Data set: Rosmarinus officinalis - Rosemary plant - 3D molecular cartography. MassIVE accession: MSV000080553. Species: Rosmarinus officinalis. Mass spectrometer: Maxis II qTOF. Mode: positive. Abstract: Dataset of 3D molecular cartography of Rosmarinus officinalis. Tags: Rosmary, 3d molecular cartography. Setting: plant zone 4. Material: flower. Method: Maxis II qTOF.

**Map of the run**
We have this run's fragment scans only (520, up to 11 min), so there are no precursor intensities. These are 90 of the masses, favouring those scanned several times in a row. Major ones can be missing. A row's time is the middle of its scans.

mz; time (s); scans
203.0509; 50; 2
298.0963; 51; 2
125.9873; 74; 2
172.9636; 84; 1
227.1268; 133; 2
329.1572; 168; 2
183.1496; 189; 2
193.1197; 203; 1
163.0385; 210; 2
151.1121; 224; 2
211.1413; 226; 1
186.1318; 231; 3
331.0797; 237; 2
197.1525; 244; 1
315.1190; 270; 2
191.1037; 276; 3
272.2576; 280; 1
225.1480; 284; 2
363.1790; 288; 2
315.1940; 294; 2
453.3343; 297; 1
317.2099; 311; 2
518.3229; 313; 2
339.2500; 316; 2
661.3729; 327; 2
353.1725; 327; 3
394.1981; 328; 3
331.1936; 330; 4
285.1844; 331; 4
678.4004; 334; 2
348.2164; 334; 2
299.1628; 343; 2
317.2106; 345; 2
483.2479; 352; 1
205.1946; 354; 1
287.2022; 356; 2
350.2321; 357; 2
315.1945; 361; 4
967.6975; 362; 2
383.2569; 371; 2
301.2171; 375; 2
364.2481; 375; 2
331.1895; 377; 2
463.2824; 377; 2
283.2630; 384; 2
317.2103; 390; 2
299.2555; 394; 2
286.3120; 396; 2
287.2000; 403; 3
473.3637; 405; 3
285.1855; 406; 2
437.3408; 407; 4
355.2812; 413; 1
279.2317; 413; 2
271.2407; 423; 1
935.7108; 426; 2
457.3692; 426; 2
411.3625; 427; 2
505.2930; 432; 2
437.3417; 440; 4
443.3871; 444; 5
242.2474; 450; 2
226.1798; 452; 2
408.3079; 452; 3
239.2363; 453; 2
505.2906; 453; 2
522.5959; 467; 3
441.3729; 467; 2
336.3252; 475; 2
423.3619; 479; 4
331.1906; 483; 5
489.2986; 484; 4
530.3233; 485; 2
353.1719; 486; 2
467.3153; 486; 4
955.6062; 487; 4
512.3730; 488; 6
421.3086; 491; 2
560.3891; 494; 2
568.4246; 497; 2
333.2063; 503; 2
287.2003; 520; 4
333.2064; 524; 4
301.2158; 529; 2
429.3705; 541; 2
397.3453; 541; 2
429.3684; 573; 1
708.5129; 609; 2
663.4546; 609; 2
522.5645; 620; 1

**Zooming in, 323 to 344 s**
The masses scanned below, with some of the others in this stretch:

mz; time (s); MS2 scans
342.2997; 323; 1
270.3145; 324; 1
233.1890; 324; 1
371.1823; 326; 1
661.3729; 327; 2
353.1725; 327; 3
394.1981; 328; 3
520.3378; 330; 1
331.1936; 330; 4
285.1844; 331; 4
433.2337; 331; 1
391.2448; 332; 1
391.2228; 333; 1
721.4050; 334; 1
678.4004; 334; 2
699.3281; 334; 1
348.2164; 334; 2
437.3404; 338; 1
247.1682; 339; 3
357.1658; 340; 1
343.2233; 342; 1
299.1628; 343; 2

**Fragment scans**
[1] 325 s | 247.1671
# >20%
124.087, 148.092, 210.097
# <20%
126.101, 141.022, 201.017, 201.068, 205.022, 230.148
Tentative composition C16H23O2+. This scan alone may not settle the call. Some main peaks are unassigned, so the spectrum may be mixed.

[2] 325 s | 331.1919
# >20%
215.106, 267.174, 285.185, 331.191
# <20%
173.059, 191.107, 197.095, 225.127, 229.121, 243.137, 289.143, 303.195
Level 2: carnosol | C20H26O4 | [M+H]+ | CC(C)c1cc2c(c(O)c1O)C13CCCC(C)(C)C1CC2OC3=O.
Peaks:
- 173.059 C11H9O2+
- 191.107 C12H15O2+
- 197.095 C14H13O+
- 215.106 C14H15O2+
- 225.127 C16H17O+
- 229.121 C15H17O2+
- 243.137 C16H19O2+
- 267.174 C19H23O+
- 285.185 C19H25O2+
- 289.143 C17H21O4+
- 303.195 C19H27O3+
- 331.191 C20H27O4+ (precursor)

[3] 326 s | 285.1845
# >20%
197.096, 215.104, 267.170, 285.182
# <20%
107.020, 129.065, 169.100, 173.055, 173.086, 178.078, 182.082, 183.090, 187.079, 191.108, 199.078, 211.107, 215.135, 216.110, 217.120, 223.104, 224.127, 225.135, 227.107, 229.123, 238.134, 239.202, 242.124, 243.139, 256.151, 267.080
Tentative composition C19H25O2+. May be an in-source fragment. Estimated probability 0.82.
Peaks:
- 169.100 C13H13+
- 191.108 C12H15O2+
- 197.096 C14H13O+
- 215.104 C14H15O2+
- 217.120 C14H17O2+
- 227.107 C15H15O2+
- 229.123 C15H17O2+
- 243.139 C16H19O2+
- 285.182 C19H25O2+ (precursor)

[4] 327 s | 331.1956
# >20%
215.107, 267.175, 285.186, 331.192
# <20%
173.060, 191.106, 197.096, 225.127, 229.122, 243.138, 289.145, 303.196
Likely calcium adduct ion: CaC16H35O2S+. Estimated probability 0.66.

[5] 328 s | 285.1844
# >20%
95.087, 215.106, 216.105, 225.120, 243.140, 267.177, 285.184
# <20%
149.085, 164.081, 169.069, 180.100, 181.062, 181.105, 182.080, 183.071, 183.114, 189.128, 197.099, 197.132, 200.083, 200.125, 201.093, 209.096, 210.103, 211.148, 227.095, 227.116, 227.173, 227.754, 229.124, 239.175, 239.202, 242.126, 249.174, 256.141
Composition C19H25O2+; not identified further. May be an in-source fragment.

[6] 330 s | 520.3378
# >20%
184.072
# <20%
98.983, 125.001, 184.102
Likely the lipid LPC 18:2 (C26H50NO7P, [M+H]+). Estimated probability 0.81.
Peaks:
- 98.983 H4O4P+
- 125.001 C2H6O4P+
- 184.072 C5H15NO4P+

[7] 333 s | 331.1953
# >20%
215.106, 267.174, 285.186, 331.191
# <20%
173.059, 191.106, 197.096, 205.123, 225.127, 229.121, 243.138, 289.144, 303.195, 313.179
Likely calcium adduct ion: CaC16H35O2S+. Estimated probability 0.66.

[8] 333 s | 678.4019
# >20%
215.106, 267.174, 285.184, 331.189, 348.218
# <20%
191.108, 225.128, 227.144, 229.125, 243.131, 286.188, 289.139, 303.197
Tentatively Carnosol, CC(C)c1cc2c(c(O)c1O)C13CCCC(C)(C)C1CC2OC3=O or a related isomer (C20H26O4, [2M+NH4]+). Estimated probability 0.55. Likely class: Prenol lipids. This ion alone may not settle the call.
Peaks:
- 215.106 C14H15O2+
- 225.128 C16H17O+
- 227.144 C16H19O+
- 267.174 C19H23O+
- 285.184 C19H25O2+
- 331.189 C20H27O4+
- 348.218 C20H30NO4+

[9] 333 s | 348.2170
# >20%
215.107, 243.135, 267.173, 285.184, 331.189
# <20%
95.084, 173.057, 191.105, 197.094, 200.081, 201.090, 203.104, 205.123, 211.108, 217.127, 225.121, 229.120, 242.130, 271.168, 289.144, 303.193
Appears at about the same time as scan 8, and the two masses fit one molecule, C20H26O4, as [2M+NH4]+ there and [M+NH4]+ here. The ion is then C20H30NO4+.
Peaks:
- 95.084 C7H11+
- 191.105 C12H15O2+
- 201.090 C13H13O2+
- 203.104 C13H15O2+
- 205.123 C13H17O2+
- 215.107 C14H15O2+
- 229.120 C15H17O2+
- 243.135 C16H19O2+
- 267.173 C19H23O+
- 271.168 C18H23O2+
- 285.184 C19H25O2+
- 289.144 C17H21O4+
- 303.193 C19H27O3+
- 331.189 C20H27O4+

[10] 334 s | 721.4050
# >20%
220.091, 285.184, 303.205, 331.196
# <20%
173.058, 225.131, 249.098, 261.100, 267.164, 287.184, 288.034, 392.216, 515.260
No confident formula. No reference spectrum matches.

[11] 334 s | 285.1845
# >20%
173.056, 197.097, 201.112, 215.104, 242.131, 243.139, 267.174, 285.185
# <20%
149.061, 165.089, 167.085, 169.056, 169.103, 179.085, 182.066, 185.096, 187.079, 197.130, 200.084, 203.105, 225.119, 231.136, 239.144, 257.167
Composition C19H25O2+; not identified further. May be an in-source fragment. Estimated probability 0.93.
Peaks:
- 167.085 C13H11+
- 185.096 C13H13O+
- 197.097 C14H13O+
- 203.105 C13H15O2+
- 231.136 C15H19O2+
- 239.144 C17H19O+
- 243.139 C16H19O2+
- 267.174 C19H23O+
- 285.185 C19H25O2+ (precursor)

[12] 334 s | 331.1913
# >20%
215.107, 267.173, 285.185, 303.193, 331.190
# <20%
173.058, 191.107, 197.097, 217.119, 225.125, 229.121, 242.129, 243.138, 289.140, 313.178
C20H26O4, seen as [M+H]+. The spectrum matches carnosol, CC(C)c1cc2c(c(O)c1O)C13CCCC(C)(C)C1CC2OC3=O (MSI level 2).
Peaks:
- 173.058 C11H9O2+
- 191.107 C12H15O2+
- 197.097 C14H13O+
- 215.107 C14H15O2+
- 225.125 C16H17O+
- 229.121 C15H17O2+
- 243.138 C16H19O2+
- 267.173 C19H23O+
- 285.185 C19H25O2+
- 303.193 C19H27O3+
- 313.178 C20H25O3+
- 331.190 C20H27O4+ (precursor)

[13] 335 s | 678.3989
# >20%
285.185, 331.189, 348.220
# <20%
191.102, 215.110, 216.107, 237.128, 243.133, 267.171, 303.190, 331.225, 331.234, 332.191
Tentatively Carnosol, CC(C)c1cc2c(c(O)c1O)C13CCCC(C)(C)C1CC2OC3=O or a related isomer (C20H26O4, [2M+NH4]+). This ion alone may not settle the call. Estimated probability 0.55.
Peaks:
- 237.128 C17H17O+
- 285.185 C19H25O2+
- 331.189 C20H27O4+
- 331.225 C21H31O3+

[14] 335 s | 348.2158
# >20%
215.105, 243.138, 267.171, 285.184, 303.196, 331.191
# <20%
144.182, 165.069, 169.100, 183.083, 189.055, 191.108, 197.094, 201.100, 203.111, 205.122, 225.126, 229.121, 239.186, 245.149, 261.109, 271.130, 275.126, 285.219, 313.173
Elutes with scan 8, and together they fit one molecule, C20H26O4, as [2M+NH4]+ there and [M+NH4]+ here. Likely Carnosol, CC(C)c1cc2c(c(O)c1O)C13CCCC(C)(C)C1CC2OC3=O or a close isomer (C20H26O4, [M+NH4]+). Estimated probability 0.78.
Structure candidates for C20H26O4 [M+NH4]+, most likely first:
- Carnosol, CC(C)c1cc2c(c(O)c1O)C13CCCC(C)(C)C1CC2OC3=O 48%
- CC(C)c1cc(O)c2c(c1O)C1CC3C(C)(C)CCCC23C(=O)O1 12%
- CC(C)c1c(O)cc2c(c1O)C1CC3C(C)(C)CCCC23C(=O)O1 5%
- none of these 35%
Peaks:
- 165.069 C13H9+
- 169.100 C13H13+
- 189.055 C11H9O3+
- 205.122 C13H17O2+
- 215.105 C14H15O2+
- 229.121 C15H17O2+
- 243.138 C16H19O2+
- 267.171 C19H23O+
- 271.130 C17H19O3+
- 275.126 C16H19O4+
- 285.184 C19H25O2+
- 303.196 C19H27O3+
- 331.191 C20H27O4+

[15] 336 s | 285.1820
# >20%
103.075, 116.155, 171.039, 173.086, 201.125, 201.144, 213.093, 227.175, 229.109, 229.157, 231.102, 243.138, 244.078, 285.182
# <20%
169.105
Composition C19H25O2+; not identified further. This scan alone may not settle the call.

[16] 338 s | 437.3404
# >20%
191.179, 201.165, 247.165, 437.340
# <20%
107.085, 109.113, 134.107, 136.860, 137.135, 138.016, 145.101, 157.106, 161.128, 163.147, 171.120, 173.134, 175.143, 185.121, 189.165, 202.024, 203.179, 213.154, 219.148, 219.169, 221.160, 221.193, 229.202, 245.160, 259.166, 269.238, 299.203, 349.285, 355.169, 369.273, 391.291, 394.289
Tentative composition C30H45O2+.

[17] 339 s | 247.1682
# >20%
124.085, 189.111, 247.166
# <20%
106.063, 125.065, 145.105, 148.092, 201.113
Composition C16H23O2+; not identified further. This scan alone may not settle the call. Some main peaks are unassigned, so the spectrum may be mixed.

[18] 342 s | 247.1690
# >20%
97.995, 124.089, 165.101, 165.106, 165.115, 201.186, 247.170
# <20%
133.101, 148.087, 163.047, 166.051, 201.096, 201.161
Tentative composition C16H23O2+.

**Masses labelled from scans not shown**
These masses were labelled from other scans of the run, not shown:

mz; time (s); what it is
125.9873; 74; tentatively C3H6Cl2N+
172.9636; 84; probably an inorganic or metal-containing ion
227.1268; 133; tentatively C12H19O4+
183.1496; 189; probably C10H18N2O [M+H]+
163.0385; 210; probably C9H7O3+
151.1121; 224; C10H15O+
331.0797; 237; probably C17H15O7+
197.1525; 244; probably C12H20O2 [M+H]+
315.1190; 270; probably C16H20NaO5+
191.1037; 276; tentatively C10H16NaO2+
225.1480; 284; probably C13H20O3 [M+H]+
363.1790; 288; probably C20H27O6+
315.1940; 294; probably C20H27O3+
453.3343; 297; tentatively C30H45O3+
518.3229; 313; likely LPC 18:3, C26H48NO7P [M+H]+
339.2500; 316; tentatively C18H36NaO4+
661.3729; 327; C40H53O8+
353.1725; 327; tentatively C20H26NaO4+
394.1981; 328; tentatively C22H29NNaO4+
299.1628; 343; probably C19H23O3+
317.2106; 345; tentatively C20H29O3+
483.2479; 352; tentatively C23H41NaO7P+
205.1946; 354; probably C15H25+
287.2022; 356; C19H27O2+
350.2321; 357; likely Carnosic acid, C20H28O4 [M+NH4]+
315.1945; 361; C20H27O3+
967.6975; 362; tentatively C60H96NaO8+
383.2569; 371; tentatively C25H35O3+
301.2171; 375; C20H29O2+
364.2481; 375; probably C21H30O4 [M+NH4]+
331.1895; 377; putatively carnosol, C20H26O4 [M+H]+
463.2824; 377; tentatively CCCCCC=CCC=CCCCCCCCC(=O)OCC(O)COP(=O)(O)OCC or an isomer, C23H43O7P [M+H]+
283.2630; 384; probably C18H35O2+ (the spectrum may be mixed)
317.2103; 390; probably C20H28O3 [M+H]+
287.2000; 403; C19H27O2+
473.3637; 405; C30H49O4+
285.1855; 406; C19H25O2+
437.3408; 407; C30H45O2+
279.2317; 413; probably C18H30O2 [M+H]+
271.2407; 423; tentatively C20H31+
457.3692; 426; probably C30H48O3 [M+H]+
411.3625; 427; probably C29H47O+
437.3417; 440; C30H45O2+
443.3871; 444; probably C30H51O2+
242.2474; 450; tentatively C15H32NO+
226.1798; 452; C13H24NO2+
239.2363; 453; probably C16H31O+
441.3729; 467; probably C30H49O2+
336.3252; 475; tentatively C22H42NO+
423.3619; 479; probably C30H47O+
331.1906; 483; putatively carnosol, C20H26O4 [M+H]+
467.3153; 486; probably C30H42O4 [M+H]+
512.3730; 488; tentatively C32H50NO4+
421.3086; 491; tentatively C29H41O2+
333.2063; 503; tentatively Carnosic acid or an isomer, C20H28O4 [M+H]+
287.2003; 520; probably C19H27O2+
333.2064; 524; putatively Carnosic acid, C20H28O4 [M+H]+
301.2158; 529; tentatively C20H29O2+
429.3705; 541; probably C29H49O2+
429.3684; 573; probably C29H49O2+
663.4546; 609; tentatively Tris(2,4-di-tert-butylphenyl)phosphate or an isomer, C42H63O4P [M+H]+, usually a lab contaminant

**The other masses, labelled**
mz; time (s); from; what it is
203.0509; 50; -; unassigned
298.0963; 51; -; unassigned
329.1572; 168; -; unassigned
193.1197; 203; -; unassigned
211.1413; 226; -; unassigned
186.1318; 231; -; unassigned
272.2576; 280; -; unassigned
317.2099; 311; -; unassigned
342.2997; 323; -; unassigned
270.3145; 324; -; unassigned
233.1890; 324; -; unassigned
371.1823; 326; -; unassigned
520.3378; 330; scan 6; likely LPC 18:2, C26H50NO7P [M+H]+
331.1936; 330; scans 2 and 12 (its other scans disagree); putatively carnosol, C20H26O4 [M+H]+
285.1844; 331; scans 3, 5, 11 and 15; tentatively C19H25O2+
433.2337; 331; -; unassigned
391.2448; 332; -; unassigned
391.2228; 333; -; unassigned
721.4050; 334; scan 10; unassigned
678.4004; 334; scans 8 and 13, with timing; probably [2M+NH4]+ of the molecule that gives 348.2164 (likely Carnosol or an isomer)
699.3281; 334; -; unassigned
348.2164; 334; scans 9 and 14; likely Carnosol or an isomer, C20H26O4 [M+NH4]+
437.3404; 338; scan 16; tentatively C30H45O2+
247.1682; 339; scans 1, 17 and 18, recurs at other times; tentatively C16H23O2+ (the spectrum may be mixed) (perhaps background, or a peak's tail)
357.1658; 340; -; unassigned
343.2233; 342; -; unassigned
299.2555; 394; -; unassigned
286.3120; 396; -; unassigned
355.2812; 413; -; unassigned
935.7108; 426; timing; probably [2M+Na]+ of the molecule that gives 457.3692 (C30H48O3)
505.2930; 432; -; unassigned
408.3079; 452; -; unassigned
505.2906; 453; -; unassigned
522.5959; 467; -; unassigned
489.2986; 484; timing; probably [M+Na]+ of the molecule that gives 467.3153 (C30H42O4)
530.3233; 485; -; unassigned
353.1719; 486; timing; probably [M+Na]+ of the molecule that gives 331.1906 (putatively carnosol)
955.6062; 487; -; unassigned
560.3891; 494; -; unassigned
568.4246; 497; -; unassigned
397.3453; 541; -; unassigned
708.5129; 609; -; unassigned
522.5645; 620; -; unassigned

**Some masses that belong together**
- At 334 s, 2 masses probably come from one molecule, likely Carnosol or an isomer (C20H26O4): 348.2164 [M+NH4]+ and 678.4004 [2M+NH4]+.
- At 426 s, 2 masses probably come from one molecule, C30H48O3: 457.3692 [M+H]+ and 935.7108 [2M+Na]+.
- At 483 s, 2 masses probably come from one molecule, putatively carnosol (C20H26O4): 331.1906 [M+H]+ and 353.1719 [M+Na]+.
- At 486 s, 2 masses probably come from one molecule, C30H42O4: 467.3153 [M+H]+ and 489.2986 [M+Na]+.